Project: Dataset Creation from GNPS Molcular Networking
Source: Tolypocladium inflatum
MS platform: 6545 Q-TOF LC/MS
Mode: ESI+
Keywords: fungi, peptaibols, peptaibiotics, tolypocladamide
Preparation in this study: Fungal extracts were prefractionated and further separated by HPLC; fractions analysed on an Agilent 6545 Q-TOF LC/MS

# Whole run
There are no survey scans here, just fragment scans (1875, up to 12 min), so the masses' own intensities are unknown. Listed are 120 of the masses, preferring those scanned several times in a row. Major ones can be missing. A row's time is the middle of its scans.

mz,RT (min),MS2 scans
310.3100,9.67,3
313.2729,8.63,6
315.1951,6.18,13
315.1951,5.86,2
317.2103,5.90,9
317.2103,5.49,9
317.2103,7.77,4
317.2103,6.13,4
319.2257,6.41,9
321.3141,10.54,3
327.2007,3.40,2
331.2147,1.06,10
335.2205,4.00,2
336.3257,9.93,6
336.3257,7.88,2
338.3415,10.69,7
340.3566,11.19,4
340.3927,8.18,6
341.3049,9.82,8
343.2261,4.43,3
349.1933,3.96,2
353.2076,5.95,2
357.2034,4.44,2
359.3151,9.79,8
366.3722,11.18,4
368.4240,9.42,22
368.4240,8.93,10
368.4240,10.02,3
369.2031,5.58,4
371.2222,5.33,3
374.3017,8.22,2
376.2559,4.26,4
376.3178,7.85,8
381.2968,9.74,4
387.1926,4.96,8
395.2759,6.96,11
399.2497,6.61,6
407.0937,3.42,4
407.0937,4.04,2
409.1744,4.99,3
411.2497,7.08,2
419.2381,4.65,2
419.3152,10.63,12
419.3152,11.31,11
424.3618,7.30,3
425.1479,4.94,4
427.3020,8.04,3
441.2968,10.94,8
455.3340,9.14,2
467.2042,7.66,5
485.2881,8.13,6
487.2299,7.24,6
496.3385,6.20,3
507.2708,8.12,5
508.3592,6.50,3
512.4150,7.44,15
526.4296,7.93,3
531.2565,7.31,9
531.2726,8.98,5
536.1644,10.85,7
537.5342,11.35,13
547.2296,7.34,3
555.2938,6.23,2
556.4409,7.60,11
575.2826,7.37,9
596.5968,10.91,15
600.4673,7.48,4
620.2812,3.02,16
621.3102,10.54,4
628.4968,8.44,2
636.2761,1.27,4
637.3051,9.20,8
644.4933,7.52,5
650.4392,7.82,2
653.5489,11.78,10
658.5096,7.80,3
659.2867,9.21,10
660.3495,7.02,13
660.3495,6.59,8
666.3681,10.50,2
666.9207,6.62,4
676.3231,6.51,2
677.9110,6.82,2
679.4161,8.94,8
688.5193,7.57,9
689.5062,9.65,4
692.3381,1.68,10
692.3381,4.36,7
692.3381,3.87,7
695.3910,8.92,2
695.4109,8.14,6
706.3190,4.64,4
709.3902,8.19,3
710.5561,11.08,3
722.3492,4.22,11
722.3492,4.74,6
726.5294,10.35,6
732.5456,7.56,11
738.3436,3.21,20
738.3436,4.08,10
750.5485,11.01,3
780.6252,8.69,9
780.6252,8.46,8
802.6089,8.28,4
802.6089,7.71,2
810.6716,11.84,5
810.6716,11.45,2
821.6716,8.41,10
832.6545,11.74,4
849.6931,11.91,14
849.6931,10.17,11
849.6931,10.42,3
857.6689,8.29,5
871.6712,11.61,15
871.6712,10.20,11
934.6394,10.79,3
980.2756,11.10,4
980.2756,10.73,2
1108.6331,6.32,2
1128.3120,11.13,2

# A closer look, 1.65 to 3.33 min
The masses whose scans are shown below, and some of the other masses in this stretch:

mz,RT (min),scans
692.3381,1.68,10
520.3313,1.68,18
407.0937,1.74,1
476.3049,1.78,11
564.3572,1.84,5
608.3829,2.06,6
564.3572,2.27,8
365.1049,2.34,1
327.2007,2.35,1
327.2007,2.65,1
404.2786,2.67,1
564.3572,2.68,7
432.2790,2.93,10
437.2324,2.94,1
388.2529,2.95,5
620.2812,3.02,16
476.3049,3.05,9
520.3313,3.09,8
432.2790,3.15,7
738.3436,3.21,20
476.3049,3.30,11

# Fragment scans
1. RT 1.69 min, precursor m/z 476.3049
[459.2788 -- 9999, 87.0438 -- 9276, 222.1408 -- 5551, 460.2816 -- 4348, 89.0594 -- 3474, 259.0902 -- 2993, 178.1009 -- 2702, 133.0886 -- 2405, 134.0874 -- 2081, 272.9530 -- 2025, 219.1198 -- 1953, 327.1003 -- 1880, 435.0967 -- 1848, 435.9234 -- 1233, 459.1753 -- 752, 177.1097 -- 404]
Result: Tentative composition C20H46NO11+.
Peak assignments: 87.0438 C4H7O2+; 89.0594 C4H9O2+; 222.1408 C17H18+•; 459.2788 C20H43O11+ loss of NH3

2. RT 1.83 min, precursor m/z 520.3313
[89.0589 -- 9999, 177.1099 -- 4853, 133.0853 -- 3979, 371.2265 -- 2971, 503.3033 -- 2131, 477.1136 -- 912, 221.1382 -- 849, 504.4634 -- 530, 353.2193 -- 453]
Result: C22H46O12, seen as [M+NH4]+; assigned to undecaethylene glycol, OCCOCCOCCOCCOCCOCCOCCOCCOCCOCCOCCO. Class: Organooxygen compounds.
Candidates for C22H46O12 [M+NH4]+, with the chance of each: undecaethylene glycol, OCCOCCOCCOCCOCCOCCOCCOCCOCCOCCOCCO (92%); other (8%)
Peak assignments: 89.0589 C4H9O2+; 133.0853 C6H13O3+; 221.1382 C10H21O5+; 371.2265 C16H35O9+; 503.3033 C22H47O12+ loss of NH3

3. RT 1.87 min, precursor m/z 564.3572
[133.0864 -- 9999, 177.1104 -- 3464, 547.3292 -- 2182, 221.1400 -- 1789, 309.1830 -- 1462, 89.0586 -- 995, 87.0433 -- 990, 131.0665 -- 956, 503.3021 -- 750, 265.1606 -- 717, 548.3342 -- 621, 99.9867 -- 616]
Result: dodecaethylene glycol, OCCOCCOCCOCCOCCOCCOCCOCCOCCOCCOCCOCCO or a close isomer (C24H50O13, [M+NH4]+). Class: Organooxygen compounds.
Candidates for C24H50O13 [M+NH4]+, with the chance of each: dodecaethylene glycol, OCCOCCOCCOCCOCCOCCOCCOCCOCCOCCOCCOCCO (44%); other (56%)
Peak assignments: 87.0433 C4H7O2+; 89.0586 C4H9O2+; 133.0864 C6H13O3+; 221.1400 C13H19NO2+•; 309.1830 C21H25O2+; 547.3292 C24H51O13+ loss of NH3

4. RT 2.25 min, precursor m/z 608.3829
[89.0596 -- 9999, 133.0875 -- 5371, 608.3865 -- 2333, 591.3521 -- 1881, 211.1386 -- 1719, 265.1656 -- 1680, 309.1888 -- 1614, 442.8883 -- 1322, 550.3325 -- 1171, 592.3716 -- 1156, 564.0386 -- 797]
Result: Ion formula C26H58NO14+; adduct and structure open. Class: Organooxygen compounds.
Peak assignments: 89.0596 C4H9O2+; 265.1656 C12H25O6+; 309.1888 C14H29O7+; 608.3865 precursor

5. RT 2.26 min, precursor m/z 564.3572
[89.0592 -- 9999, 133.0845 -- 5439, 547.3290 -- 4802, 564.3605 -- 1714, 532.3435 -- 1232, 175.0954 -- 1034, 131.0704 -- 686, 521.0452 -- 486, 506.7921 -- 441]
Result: C24H50O13, seen as [M+NH4]+; assigned to dodecaethylene glycol, OCCOCCOCCOCCOCCOCCOCCOCCOCCOCCOCCOCCO. Class: Organooxygen compounds.
Candidates for C24H50O13 [M+NH4]+, with the chance of each: dodecaethylene glycol, OCCOCCOCCOCCOCCOCCOCCOCCOCCOCCOCCOCCO (93%); other (7%)
Peak assignments: 89.0592 C4H9O2+; 131.0704 C6H11O3+; 175.0954 C8H15O4+; 547.3290 C24H51O13+ loss of NH3; 564.3605 precursor

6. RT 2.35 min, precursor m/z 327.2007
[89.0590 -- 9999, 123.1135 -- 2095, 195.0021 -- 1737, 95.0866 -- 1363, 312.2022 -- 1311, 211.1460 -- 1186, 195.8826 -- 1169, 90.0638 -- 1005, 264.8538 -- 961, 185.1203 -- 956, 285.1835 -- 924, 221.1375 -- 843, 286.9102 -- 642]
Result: Ion formula C14H31O8+; adduct and structure open. Class: Organooxygen compounds. May be an in-source fragment.
Peak assignments: 89.0590 C4H9O2+; 221.1375 C10H21O5+

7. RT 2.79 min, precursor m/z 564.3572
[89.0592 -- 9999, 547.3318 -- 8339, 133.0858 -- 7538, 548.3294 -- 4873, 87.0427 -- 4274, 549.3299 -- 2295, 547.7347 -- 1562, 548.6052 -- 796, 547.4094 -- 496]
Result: Ion formula C24H54NO13+; adduct and structure open. Class: Organooxygen compounds.
Peak assignments: 89.0592 C4H9O2+; 133.0858 C6H13O3+; 547.3318 C24H51O13+ loss of NH3; 548.3294 C23H50NO13+ loss of CH4

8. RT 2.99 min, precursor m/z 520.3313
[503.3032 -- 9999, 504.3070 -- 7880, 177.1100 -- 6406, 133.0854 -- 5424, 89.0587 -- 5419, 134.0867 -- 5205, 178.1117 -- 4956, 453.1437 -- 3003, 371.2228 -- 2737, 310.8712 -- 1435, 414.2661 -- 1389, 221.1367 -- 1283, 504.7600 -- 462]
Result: Ion formula C22H50NO12+; adduct and structure open. A better scan would help confirm this. Some main peaks are unassigned, so the spectrum may be mixed.

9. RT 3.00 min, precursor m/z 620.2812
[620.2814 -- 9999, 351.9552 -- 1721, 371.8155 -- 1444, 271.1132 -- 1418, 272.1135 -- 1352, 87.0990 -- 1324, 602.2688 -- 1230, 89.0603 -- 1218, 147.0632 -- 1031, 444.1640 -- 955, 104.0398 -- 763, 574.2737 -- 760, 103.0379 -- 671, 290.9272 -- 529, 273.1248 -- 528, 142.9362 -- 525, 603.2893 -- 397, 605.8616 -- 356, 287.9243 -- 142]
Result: Mass differences fit H2O to 602.2688, CH2O2 to 574.2737. By mass alone: 103.0379 C4H7O3+, 89.0603 C4H9O2+. Commonly read as 89.0603 (polyethylene glycol unit), though other structures fit.

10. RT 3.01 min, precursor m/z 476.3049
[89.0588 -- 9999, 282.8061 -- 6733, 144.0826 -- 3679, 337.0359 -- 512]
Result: Tentatively decaethylene glycol, OCCOCCOCCOCCOCCOCCOCCOCCOCCOCCO (C20H42O11, [M+NH4]+). Some main peaks are unassigned, so the spectrum may be mixed.

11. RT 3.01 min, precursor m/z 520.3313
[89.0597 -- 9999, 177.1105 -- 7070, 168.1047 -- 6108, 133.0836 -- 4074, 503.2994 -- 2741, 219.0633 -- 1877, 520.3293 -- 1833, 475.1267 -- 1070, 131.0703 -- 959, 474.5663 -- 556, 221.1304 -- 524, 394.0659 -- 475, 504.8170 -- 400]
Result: Ion formula C22H50NO12+; adduct and structure open. A better scan would help confirm this.

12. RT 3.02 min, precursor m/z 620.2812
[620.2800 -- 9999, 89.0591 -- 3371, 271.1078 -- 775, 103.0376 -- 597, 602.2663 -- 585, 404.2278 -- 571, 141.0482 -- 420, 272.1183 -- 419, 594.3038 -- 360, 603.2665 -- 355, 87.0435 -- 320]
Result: By mass alone: 89.0591 C4H9O2+, 87.0435 C4H7O2+. Commonly read as 89.0591 (polyethylene glycol unit), though other structures fit.

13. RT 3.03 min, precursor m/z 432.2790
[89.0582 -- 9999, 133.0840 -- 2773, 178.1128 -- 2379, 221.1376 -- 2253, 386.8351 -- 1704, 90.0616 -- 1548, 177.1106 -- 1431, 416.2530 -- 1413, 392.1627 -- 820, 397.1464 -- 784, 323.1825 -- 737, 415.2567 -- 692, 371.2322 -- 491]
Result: Ion formula C18H42NO10+; adduct and structure open. A better scan would help confirm this. Some main peaks are unassigned, so the spectrum may be mixed.

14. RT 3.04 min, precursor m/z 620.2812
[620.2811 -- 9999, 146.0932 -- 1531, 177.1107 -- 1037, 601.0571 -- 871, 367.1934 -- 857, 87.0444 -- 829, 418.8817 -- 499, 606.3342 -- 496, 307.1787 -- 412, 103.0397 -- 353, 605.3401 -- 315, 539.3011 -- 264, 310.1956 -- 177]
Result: By mass alone: 103.0397 C4H7O3+, 87.0444 C4H7O2+.

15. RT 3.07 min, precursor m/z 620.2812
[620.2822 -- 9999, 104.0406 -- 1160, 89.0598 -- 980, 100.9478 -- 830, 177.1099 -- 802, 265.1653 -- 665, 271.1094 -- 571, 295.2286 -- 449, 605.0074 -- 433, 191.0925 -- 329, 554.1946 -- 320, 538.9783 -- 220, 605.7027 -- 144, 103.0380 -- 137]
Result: By mass alone: 103.0380 C4H7O3+, 89.0598 C4H9O2+. Commonly read as 89.0598 (polyethylene glycol unit), though other structures fit.

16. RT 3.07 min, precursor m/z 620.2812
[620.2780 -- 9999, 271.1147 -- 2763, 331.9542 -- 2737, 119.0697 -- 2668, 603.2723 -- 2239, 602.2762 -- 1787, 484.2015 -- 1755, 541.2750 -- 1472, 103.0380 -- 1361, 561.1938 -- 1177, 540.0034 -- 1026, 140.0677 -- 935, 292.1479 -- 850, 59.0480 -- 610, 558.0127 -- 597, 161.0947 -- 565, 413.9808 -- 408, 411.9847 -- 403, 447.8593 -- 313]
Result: By mass alone: 119.0697 C5H11O3+, 103.0380 C4H7O3+, 59.0480 C3H7O+.

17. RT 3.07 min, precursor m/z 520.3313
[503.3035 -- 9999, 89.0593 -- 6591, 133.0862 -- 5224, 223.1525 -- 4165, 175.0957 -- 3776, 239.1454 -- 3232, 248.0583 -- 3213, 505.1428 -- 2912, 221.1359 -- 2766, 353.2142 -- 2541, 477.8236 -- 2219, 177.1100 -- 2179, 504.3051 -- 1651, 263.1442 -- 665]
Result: C22H46O12, seen as [M+NH4]+; assigned to undecaethylene glycol, OCCOCCOCCOCCOCCOCCOCCOCCOCCOCCOCCO.
Candidates for C22H46O12 [M+NH4]+, with the chance of each: undecaethylene glycol, OCCOCCOCCOCCOCCOCCOCCOCCOCCOCCOCCO (94%); other (6%)
Peak assignments: 89.0593 C4H9O2+; 133.0862 C6H13O3+; 175.0957 C8H15O4+; 223.1525 C10H23O5+; 263.1442 C19H19O+; 503.3035 C22H47O12+ loss of NH3

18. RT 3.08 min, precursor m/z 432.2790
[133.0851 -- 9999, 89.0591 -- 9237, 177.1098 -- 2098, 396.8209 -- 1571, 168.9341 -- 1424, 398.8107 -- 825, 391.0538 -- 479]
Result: Likely Nonaethylene glycol, OCCOCCOCCOCCOCCOCCOCCOCCOCCO (C18H38O10, [M+NH4]+). Class: Organooxygen compounds.
Candidates for C18H38O10 [M+NH4]+, with the chance of each: Nonaethylene glycol, OCCOCCOCCOCCOCCOCCOCCOCCOCCO (85%); other (15%)
Peak assignments: 89.0591 C4H9O2+; 133.0851 C6H13O3+

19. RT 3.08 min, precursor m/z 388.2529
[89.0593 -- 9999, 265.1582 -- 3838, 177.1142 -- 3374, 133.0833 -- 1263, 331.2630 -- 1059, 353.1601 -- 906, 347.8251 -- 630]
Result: Tentative composition C16H38NO9+. A better scan would help confirm this.
Peak assignments: 89.0593 C4H9O2+; 177.1142 C11H15NO+•

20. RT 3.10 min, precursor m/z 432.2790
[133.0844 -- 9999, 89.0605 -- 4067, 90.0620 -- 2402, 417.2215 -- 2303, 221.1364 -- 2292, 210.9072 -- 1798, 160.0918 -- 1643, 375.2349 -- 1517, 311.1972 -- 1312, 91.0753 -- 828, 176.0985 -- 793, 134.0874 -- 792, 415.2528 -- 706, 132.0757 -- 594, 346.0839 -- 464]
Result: Ion formula C18H42NO10+; adduct and structure open. A better scan would help confirm this. Some main peaks are unassigned, so the spectrum may be mixed.

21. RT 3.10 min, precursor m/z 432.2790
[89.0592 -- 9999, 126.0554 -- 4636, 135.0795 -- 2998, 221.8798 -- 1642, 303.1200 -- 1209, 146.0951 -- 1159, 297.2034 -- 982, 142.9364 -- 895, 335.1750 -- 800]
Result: Ion formula C18H42NO10+; adduct and structure open. A better scan would help confirm this.
Peak assignments: 89.0592 C4H9O2+; 135.0795 C9H11O+

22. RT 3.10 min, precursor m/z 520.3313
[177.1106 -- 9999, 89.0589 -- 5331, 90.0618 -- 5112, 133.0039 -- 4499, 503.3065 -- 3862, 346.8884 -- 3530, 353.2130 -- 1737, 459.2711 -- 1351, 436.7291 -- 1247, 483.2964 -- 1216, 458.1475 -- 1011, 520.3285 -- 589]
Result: Ion formula C22H50NO12+; adduct and structure open. A better scan would help confirm this.

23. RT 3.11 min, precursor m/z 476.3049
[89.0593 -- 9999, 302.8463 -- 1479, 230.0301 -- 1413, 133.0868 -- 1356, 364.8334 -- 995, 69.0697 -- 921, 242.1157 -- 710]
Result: Likely decaethylene glycol, OCCOCCOCCOCCOCCOCCOCCOCCOCCOCCO (C20H42O11, [M+NH4]+). Class: Organooxygen compounds.
Candidates for C20H42O11 [M+NH4]+, with the chance of each: decaethylene glycol, OCCOCCOCCOCCOCCOCCOCCOCCOCCOCCO (83%); other (17%)
Peak assignments: 69.0697 C5H9+; 89.0593 C4H9O2+; 242.1157 C15H16NO2+

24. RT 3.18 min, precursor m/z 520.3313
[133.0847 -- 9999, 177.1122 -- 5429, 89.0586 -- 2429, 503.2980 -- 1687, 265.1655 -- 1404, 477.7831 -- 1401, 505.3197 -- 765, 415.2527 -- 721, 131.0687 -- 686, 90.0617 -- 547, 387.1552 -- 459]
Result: C22H46O12, seen as [M+NH4]+; assigned to undecaethylene glycol, OCCOCCOCCOCCOCCOCCOCCOCCOCCOCCOCCO. Class: Organooxygen compounds.
Candidates for C22H46O12 [M+NH4]+, with the chance of each: undecaethylene glycol, OCCOCCOCCOCCOCCOCCOCCOCCOCCOCCOCCO (90%); other (10%)
Peak assignments: 89.0586 C4H9O2+; 133.0847 C6H13O3+; 177.1122 C8H17O4+; 265.1655 C12H25O6+; 415.2527 C18H39O10+

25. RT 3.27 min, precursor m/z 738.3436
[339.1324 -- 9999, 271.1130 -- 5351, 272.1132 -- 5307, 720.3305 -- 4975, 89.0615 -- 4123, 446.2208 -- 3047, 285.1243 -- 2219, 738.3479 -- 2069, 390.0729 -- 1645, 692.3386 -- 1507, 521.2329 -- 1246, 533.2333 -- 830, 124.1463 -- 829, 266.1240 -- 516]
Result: Tentative formulas, best first: C33H57NO15P+, score 0.59; C38H53NNaO12+, score 0.34. Top candidate: [M+H]+ of C33H56NO15P. If C33H57NO15P+: assigned product ions: 720.3305 C33H55NO14P+, 692.3386 C32H55NO13P+, 533.2333 C21H42O13P+, 521.2329 C20H42O13P+, 446.2208 C17H36NO12+, 390.0729 C18H17NO7P+, 285.1243 C14H22O4P+, 272.1132 C12H18NO6+, 271.1130 C20H15O+, 266.1240 C10H20NO7+. Mass differences fit H2O to 720.3305, CH2O2 to 692.3386.

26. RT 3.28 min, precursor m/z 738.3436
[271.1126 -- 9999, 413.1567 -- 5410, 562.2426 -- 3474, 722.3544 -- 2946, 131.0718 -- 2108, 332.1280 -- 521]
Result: Tentative formulas, best first: C33H57NO15P+, score 0.21.

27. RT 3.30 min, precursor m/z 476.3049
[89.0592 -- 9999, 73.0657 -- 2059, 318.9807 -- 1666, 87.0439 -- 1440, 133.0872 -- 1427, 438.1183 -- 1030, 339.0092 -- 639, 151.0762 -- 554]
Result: Likely decaethylene glycol, OCCOCCOCCOCCOCCOCCOCCOCCOCCOCCO (C20H42O11, [M+NH4]+).
Candidates for C20H42O11 [M+NH4]+, with the chance of each: decaethylene glycol, OCCOCCOCCOCCOCCOCCOCCOCCOCCOCCO (83%); other (17%)
Peak assignments: 73.0657 C4H9O+; 87.0439 C4H7O2+; 89.0592 C4H9O2+

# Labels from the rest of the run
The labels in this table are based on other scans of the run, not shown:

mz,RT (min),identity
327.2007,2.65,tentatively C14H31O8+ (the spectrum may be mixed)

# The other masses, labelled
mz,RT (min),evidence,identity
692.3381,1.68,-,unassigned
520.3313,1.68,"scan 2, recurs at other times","undecaethylene glycol, C22H46O12 [M+NH4]+, usually a lab contaminant (perhaps background, or a peak's tail)"
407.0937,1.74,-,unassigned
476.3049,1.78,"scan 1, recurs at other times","tentatively C20H46NO11+ (perhaps background, or a peak's tail)"
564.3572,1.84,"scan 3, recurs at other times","dodecaethylene glycol or an isomer, C24H50O13 [M+NH4]+, usually a lab contaminant (perhaps background, or a peak's tail)"
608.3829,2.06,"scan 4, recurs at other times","C26H58NO14+ (perhaps background, or a peak's tail)"
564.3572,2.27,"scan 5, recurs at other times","dodecaethylene glycol, C24H50O13 [M+NH4]+, usually a lab contaminant (perhaps background, or a peak's tail)"
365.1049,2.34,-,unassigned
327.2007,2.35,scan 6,C14H31O8+
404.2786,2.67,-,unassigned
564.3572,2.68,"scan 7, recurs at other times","C24H54NO13+ (perhaps background, or a peak's tail)"
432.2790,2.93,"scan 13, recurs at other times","probably C18H42NO10+ (the spectrum may be mixed) (perhaps background, or a peak's tail)"
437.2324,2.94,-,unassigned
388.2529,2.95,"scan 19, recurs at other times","tentatively C16H38NO9+ (perhaps background, or a peak's tail)"
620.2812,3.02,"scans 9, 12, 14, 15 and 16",unassigned
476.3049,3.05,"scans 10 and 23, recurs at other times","likely decaethylene glycol, C20H42O11 [M+NH4]+, usually a lab contaminant (perhaps background, or a peak's tail)"
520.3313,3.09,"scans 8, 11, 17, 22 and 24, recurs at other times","undecaethylene glycol, C22H46O12 [M+NH4]+, usually a lab contaminant (perhaps background, or a peak's tail)"
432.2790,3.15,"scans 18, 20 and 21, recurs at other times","likely Nonaethylene glycol, C18H38O10 [M+NH4]+, usually a lab contaminant (perhaps background, or a peak's tail)"
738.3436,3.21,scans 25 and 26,unassigned
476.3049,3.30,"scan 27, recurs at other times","likely decaethylene glycol, C20H42O11 [M+NH4]+, usually a lab contaminant (perhaps background, or a peak's tail)"